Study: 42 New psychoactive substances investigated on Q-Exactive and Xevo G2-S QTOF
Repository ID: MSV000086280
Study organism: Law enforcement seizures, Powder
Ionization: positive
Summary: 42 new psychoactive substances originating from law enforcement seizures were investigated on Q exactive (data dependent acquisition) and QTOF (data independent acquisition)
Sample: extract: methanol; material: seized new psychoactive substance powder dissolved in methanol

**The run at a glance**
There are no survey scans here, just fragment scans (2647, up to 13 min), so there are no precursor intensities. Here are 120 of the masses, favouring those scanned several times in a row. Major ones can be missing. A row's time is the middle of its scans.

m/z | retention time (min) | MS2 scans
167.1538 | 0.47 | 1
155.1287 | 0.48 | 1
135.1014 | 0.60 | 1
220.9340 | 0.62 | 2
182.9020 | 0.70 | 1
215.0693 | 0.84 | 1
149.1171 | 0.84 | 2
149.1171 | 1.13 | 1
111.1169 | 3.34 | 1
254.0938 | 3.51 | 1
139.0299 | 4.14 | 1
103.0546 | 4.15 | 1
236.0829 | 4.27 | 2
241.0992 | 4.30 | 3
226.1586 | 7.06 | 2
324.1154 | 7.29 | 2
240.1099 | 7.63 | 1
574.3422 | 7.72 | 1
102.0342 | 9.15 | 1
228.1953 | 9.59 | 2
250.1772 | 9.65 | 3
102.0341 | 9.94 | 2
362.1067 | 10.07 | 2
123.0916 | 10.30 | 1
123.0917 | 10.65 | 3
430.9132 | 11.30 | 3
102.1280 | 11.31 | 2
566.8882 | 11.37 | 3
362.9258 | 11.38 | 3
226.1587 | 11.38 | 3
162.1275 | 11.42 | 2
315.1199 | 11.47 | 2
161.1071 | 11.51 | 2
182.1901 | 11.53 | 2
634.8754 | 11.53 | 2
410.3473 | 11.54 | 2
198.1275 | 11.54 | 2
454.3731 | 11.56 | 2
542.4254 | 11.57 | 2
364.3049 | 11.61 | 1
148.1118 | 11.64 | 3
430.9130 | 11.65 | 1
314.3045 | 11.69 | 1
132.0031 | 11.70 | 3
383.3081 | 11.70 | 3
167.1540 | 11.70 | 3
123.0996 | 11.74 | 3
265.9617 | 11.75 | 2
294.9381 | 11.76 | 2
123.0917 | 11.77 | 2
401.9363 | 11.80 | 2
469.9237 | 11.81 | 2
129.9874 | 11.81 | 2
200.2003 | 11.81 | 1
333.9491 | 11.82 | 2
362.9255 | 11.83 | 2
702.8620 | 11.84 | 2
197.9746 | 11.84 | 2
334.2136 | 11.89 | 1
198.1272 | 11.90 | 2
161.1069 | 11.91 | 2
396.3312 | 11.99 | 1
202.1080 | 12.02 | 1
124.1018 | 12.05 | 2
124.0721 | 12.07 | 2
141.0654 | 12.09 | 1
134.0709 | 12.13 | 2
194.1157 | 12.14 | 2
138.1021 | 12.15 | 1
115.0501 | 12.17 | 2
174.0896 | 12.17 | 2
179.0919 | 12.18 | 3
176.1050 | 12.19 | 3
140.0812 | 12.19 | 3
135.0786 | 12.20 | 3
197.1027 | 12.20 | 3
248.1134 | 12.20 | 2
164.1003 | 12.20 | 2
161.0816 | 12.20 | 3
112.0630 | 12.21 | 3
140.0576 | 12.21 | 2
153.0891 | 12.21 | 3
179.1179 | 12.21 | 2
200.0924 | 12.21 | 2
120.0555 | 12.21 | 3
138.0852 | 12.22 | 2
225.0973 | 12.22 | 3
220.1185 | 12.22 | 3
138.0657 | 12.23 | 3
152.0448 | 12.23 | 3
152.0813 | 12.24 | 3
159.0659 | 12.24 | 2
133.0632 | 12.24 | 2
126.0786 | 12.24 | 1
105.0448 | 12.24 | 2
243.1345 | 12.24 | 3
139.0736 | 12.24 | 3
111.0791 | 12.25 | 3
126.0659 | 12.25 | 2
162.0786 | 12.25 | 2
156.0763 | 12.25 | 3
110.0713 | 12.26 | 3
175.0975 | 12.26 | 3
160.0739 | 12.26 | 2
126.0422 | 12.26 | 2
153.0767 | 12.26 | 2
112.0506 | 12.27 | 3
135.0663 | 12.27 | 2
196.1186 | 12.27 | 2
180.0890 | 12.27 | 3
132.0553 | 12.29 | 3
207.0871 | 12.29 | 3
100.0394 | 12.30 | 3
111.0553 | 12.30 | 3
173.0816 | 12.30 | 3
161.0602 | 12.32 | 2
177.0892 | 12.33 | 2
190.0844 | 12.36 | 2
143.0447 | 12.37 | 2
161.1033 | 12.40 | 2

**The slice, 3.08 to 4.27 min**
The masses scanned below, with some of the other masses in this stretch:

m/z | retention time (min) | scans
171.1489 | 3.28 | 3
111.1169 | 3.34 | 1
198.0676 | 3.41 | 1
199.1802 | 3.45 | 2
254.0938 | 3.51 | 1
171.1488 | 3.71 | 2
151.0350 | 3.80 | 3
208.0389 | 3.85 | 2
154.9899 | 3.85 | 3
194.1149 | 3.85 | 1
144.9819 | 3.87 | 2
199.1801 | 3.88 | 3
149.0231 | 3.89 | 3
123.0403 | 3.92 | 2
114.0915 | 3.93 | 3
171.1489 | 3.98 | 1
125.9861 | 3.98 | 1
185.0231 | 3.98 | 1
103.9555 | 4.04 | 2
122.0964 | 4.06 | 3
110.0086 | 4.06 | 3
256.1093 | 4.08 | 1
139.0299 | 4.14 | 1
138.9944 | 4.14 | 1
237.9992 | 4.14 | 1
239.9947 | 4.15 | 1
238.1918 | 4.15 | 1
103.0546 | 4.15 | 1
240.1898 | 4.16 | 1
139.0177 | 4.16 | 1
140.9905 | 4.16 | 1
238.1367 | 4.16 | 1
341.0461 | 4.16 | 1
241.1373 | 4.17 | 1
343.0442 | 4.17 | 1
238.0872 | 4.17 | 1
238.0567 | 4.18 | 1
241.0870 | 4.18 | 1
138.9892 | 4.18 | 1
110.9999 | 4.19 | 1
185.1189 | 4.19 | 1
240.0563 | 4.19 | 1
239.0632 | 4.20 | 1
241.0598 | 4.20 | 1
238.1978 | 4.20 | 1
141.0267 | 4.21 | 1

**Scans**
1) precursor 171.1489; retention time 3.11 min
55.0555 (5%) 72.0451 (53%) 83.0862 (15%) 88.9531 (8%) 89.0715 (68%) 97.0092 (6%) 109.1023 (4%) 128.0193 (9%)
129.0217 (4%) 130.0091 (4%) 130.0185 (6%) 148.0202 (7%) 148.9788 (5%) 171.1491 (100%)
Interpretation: Likely formula C9H18N2O ([M+H]+, ion C9H19N2O+).
Assigned peaks:
  171.1491 C9H19N2O+ (precursor)
  109.1023 C8H13+ loss of CH6N2O
  89.0715 C3H9N2O+ loss of C6H10
  83.0862 C6H11+ loss of C3H8N2O
  72.0451 C3H6NO+ loss of C6H13N
  55.0555 C4H7+
Chance of each structure for C9H18N2O [M+H]+:
  3-Cyclohexyl-1,1-dimethylurea, CN(C)C(=O)NC1CCCCC1 49%
  other 51%

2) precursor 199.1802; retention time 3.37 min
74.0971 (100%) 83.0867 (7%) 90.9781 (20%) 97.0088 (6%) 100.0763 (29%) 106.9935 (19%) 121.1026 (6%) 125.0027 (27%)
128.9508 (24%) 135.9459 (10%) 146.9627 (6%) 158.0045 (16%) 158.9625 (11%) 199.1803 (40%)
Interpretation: Likely formula C11H22N2O ([M+H]+, ion C11H23N2O+). Class: Organic carbonic acids and derivatives.
Assigned peaks:
  199.1803 C11H23N2O+ (precursor)
  121.1026 C9H13+
  100.0763 C5H10NO+ loss of C6H13N
  83.0867 C6H11+
  74.0971 C4H12N+
Chance of each structure for C11H22N2O [M+H]+:
  3-cyclohexyl-1,1-diethylurea, CCN(CC)C(=O)NC1CCCCC1 36%
  other 64%

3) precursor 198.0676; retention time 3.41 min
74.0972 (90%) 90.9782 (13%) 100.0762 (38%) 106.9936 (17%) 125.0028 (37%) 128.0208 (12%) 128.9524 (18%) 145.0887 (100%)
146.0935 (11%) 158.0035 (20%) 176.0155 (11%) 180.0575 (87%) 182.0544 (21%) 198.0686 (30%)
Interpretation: Likely formula C10H12ClNO ([M+H]+, ion C10H13ClNO+).
Assigned peaks:
  198.0686 C10H13ClNO+ (precursor)
  180.0575 C10H11ClN+ loss of H2O
  100.0762 C5H10NO+ loss of C5H3Cl

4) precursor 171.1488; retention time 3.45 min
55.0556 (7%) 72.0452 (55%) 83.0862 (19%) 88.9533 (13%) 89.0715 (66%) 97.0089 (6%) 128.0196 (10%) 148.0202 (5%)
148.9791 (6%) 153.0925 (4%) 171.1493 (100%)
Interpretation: Likely formula C9H18N2O ([M+H]+, ion C9H19N2O+).
Assigned peaks:
  171.1493 C9H19N2O+ (precursor)
  89.0715 C3H9N2O+ loss of C6H10
  83.0862 C6H11+ loss of C3H8N2O
  72.0452 C3H6NO+ loss of C6H13N
  55.0556 C4H7+
Chance of each structure for C9H18N2O [M+H]+:
  3-Cyclohexyl-1,1-dimethylurea, CN(C)C(=O)NC1CCCCC1 49%
  other 51%

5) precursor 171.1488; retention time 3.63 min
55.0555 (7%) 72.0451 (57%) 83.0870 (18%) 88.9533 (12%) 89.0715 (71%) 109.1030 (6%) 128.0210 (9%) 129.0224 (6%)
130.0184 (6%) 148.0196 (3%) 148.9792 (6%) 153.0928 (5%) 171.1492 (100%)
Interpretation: Likely formula C9H18N2O ([M+H]+, ion C9H19N2O+).
Assigned peaks:
  171.1492 C9H19N2O+ (precursor)
  109.1030 C8H13+ loss of CH6N2O
  89.0715 C3H9N2O+ loss of C6H10
  83.0870 C6H11+ loss of C3H8N2O
  72.0451 C3H6NO+ loss of C6H13N
  55.0555 C4H7+
Chance of each structure for C9H18N2O [M+H]+:
  3-Cyclohexyl-1,1-dimethylurea, CN(C)C(=O)NC1CCCCC1 49%
  other 51%

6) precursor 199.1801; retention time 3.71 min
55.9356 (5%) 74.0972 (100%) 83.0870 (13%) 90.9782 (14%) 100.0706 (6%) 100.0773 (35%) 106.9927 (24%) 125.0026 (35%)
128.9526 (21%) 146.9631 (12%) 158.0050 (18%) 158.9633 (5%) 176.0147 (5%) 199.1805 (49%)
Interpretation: Likely formula C11H22N2O ([M+H]+, ion C11H23N2O+). Class: Organic carbonic acids and derivatives.
Assigned peaks:
  199.1805 C11H23N2O+ (precursor)
  100.0773 C5H10NO+ loss of C6H13N
  83.0870 C6H11+
  74.0972 C4H12N+
Chance of each structure for C11H22N2O [M+H]+:
  3-cyclohexyl-1,1-diethylurea, CCN(CC)C(=O)NC1CCCCC1 36%
  other 64%

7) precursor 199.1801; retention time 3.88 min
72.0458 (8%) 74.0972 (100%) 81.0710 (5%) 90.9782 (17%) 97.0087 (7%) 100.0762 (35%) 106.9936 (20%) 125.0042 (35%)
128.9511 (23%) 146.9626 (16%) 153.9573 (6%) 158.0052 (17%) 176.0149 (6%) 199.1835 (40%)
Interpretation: Likely formula C11H22N2O ([M+H]+, ion C11H23N2O+). Class: Organic carbonic acids and derivatives.
Assigned peaks:
  199.1835 C11H23N2O+ (precursor)
  100.0762 C5H10NO+ loss of C6H13N
  81.0710 C6H9+
  74.0972 C4H12N+
  72.0458 C3H6NO+
Chance of each structure for C11H22N2O [M+H]+:
  3-cyclohexyl-1,1-diethylurea, CCN(CC)C(=O)NC1CCCCC1 36%
  other 64%

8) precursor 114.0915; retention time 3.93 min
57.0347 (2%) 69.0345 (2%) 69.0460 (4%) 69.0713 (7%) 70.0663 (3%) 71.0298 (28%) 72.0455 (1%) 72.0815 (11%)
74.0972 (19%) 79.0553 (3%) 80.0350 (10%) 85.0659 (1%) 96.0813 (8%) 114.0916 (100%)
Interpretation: Likely formula C6H11NO ([M+H]+, ion C6H12NO+).
Assigned peaks:
  114.0916 C6H12NO+ (precursor)
  96.0813 C6H10N+ loss of H2O
  85.0659 C5H9O+ loss of CH3N
  79.0553 C6H7+ loss of H2O + NH3
  72.0815 C4H10N+ loss of C2H2O
  72.0455 C3H6NO+ loss of C3H6
  70.0663 C4H8N+ loss of C2H4O
  69.0713 C5H9+ loss of CH3NO
  69.0345 C4H5O+ loss of C2H7N
  57.0347 C3H5O+ loss of C3H7N
Chance of each structure for C6H11NO [M+H]+:
  Caprolactam, OC1=NCCCCC1 39%
  azepan-4-one, O=C1CCCNCC1 3%
  2-Acetylpyrrolidine, CC(=O)C1CCCN1 3%
  other 55%

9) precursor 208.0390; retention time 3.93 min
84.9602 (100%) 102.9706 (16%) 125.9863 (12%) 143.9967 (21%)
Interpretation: Likely calcium adduct ion: CaC7H10N3O2+.

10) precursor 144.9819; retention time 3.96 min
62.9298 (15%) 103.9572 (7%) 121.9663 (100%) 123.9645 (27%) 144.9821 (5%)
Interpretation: Likely inorganic or metal-containing ion.

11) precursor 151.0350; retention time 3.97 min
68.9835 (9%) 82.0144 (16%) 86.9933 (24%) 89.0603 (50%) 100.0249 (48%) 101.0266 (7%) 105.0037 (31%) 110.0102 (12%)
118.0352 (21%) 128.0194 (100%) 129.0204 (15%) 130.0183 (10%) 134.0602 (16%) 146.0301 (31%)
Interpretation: Likely magnesium adduct ion: MgC5H7N2O2+. A better scan would help confirm this.

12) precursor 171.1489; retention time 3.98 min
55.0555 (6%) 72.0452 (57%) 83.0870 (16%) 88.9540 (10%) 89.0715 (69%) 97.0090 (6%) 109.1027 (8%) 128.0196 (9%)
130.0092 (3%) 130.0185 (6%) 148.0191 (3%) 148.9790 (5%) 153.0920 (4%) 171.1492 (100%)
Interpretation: Likely formula C9H18N2O ([M+H]+, ion C9H19N2O+).
Assigned peaks:
  171.1492 C9H19N2O+ (precursor)
  109.1027 C8H13+ loss of CH6N2O
  89.0715 C3H9N2O+ loss of C6H10
  83.0870 C6H11+ loss of C3H8N2O
  72.0452 C3H6NO+ loss of C6H13N
  55.0555 C4H7+
Chance of each structure for C9H18N2O [M+H]+:
  3-Cyclohexyl-1,1-dimethylurea, CN(C)C(=O)NC1CCCCC1 49%
  other 51%

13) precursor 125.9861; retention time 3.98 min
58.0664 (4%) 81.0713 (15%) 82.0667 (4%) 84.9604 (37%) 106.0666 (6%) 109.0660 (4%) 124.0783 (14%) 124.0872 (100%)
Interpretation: Unknown.

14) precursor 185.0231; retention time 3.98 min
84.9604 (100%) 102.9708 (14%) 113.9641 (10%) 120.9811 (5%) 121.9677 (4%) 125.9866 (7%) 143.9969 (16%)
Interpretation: Likely calcium adduct ion: CaC6H8N3Na+.

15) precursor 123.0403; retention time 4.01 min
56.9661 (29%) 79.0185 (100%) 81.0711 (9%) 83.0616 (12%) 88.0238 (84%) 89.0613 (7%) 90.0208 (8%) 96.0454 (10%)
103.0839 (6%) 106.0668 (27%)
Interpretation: Unassigned.

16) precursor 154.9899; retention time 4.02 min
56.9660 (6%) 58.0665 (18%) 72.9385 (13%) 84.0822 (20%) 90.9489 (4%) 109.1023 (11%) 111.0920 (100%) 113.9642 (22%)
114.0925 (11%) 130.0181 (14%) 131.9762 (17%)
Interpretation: Unassigned.

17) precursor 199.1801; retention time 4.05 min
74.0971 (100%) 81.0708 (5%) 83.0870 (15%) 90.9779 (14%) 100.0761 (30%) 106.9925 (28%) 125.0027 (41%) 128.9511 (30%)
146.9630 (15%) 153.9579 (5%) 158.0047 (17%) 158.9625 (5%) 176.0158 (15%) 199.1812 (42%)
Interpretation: Likely formula C11H22N2O ([M+H]+, ion C11H23N2O+).

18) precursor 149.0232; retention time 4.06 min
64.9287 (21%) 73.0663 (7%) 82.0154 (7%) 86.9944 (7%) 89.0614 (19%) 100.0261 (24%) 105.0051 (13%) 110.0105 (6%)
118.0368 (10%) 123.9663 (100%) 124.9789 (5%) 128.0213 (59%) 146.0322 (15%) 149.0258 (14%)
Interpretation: No confident match or formula.

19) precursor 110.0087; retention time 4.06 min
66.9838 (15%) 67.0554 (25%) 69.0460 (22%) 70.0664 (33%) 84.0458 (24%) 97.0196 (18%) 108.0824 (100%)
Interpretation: No annotation.

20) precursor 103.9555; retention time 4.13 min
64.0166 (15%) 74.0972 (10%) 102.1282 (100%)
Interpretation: No annotation.

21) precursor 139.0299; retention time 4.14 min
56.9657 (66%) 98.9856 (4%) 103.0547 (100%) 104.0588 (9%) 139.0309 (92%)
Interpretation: Losses from the precursor: HCl to 103.0547. By mass alone: 103.0547 C8H7+.

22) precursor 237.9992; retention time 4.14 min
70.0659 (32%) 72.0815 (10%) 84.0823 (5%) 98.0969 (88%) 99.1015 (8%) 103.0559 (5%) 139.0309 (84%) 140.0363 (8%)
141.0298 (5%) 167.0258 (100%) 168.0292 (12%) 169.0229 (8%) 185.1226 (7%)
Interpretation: No annotation.

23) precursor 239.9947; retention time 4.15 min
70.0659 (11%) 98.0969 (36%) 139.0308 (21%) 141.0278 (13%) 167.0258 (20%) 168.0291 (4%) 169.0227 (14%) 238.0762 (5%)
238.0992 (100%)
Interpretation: No confident match or formula.

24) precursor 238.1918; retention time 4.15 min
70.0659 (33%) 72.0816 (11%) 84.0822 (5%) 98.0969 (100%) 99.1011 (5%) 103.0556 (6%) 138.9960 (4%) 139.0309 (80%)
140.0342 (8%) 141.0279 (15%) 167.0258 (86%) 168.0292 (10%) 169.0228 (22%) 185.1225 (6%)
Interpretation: By mass alone: 98.0969 C6H12N+, 84.0822 C5H10N+, 72.0816 C4H10N+, 70.0659 C4H8N+. Possible markers: 70.0659 (proline immonium).

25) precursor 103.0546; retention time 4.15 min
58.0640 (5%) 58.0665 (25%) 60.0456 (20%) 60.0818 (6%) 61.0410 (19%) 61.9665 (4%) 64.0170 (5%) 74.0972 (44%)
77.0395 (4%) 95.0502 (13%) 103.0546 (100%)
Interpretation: By mass alone: 77.0395 C6H5+.

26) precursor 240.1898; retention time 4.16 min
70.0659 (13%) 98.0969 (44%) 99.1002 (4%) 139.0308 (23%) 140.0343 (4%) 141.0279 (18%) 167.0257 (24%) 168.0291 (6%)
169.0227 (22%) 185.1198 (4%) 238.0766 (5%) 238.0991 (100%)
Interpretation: Not annotated.

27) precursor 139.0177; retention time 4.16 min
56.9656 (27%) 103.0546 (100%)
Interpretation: Likely calcium adduct ion: CaC4H7N2O+. A better scan would help confirm this.

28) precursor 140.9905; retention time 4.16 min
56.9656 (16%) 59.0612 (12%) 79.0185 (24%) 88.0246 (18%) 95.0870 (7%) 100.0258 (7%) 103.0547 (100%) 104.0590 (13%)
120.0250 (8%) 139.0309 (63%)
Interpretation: By mass alone: 79.0185 C5H3O+.

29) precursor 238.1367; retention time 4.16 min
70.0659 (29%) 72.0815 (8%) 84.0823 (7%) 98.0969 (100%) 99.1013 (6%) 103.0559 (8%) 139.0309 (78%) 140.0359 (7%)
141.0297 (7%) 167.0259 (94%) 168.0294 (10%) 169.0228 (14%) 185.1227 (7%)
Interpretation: By mass alone: 98.0969 C6H12N+, 84.0823 C5H10N+, 72.0815 C4H10N+, 70.0659 C4H8N+. Possible markers: 70.0659 (proline immonium).

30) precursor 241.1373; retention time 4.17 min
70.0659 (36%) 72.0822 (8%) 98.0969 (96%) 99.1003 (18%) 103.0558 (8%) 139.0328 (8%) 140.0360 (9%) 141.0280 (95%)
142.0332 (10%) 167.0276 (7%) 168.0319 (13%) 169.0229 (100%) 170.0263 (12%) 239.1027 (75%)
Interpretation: By mass alone: 98.0969 C6H12N+, 72.0822 C4H10N+, 70.0659 C4H8N+. Possible markers: 70.0659 (proline immonium).

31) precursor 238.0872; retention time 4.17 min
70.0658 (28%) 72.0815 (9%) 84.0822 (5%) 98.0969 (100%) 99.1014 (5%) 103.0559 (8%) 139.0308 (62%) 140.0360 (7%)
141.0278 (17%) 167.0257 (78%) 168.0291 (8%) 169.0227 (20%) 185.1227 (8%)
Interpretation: By mass alone: 98.0969 C6H12N+, 84.0822 C5H10N+, 72.0815 C4H10N+, 70.0658 C4H8N+. Possible markers: 70.0658 (proline immonium).

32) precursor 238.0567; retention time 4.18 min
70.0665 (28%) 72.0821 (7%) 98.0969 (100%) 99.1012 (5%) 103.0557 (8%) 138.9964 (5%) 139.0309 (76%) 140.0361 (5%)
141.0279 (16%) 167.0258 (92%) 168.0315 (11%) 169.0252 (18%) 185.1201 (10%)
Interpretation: By mass alone: 103.0557 C8H7+, 70.0665 C4H8N+. Possible markers: 70.0665 (proline immonium).

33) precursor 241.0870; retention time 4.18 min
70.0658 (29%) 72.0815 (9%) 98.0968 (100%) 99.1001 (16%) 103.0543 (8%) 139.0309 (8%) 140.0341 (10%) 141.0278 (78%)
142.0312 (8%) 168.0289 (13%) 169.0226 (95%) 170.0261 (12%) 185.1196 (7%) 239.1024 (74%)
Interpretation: By mass alone: 98.0968 C6H12N+, 72.0815 C4H10N+, 70.0658 C4H8N+. Possible markers: 70.0658 (proline immonium).

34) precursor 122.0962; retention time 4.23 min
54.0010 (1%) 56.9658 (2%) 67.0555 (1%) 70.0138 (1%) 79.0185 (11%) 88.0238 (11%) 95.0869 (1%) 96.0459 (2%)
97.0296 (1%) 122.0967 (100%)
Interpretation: Composition C8H12N+; not identified further. A better scan would help confirm this.

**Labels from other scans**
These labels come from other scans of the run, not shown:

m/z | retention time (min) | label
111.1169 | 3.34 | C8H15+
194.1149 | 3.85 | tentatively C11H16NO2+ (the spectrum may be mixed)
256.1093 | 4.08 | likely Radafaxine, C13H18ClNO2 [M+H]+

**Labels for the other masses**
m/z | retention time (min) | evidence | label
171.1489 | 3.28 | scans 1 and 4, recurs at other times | probably C9H18N2O [M+H]+ (perhaps background, or a peak's tail)
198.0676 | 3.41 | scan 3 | probably C10H12ClNO [M+H]+
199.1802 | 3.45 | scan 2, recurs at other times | probably C11H22N2O [M+H]+ (perhaps background, or a peak's tail)
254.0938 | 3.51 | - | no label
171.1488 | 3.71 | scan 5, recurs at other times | probably C9H18N2O [M+H]+ (perhaps background, or a peak's tail)
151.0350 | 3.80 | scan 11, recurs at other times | probably a magnesium adduct ion (perhaps background, or a peak's tail)
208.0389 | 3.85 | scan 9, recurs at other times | probably a calcium adduct ion (perhaps background, or a peak's tail)
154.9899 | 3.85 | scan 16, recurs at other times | no label (perhaps background, or a peak's tail)
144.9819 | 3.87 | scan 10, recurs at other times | probably an inorganic or metal-containing ion (perhaps background, or a peak's tail)
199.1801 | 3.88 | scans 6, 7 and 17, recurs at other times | probably C11H22N2O [M+H]+ (perhaps background, or a peak's tail)
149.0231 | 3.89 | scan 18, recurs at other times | no label (perhaps background, or a peak's tail)
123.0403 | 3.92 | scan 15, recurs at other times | no label (perhaps background, or a peak's tail)
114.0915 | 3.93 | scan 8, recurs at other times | probably C6H11NO [M+H]+ (perhaps background, or a peak's tail)
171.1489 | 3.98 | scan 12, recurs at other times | probably C9H18N2O [M+H]+ (perhaps background, or a peak's tail)
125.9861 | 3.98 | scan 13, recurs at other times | no label (perhaps background, or a peak's tail)
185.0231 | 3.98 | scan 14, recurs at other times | probably a calcium adduct ion (perhaps background, or a peak's tail)
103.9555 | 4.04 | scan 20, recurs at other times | no label (perhaps background, or a peak's tail)
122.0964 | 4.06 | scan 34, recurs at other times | probably C8H12N+ (perhaps background, or a peak's tail)
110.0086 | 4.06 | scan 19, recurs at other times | no label (perhaps background, or a peak's tail)
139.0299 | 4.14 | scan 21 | no label
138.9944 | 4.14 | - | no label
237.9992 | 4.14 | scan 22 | no label
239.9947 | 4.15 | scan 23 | no label
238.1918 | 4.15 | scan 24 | no label
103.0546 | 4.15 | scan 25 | no label
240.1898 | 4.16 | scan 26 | no label
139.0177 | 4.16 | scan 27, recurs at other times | probably a calcium adduct ion (perhaps background, or a peak's tail)
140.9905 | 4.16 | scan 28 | no label
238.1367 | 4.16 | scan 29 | no label
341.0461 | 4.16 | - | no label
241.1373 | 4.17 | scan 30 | no label
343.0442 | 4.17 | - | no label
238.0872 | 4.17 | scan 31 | no label
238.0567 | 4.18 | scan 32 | no label
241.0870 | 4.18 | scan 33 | no label
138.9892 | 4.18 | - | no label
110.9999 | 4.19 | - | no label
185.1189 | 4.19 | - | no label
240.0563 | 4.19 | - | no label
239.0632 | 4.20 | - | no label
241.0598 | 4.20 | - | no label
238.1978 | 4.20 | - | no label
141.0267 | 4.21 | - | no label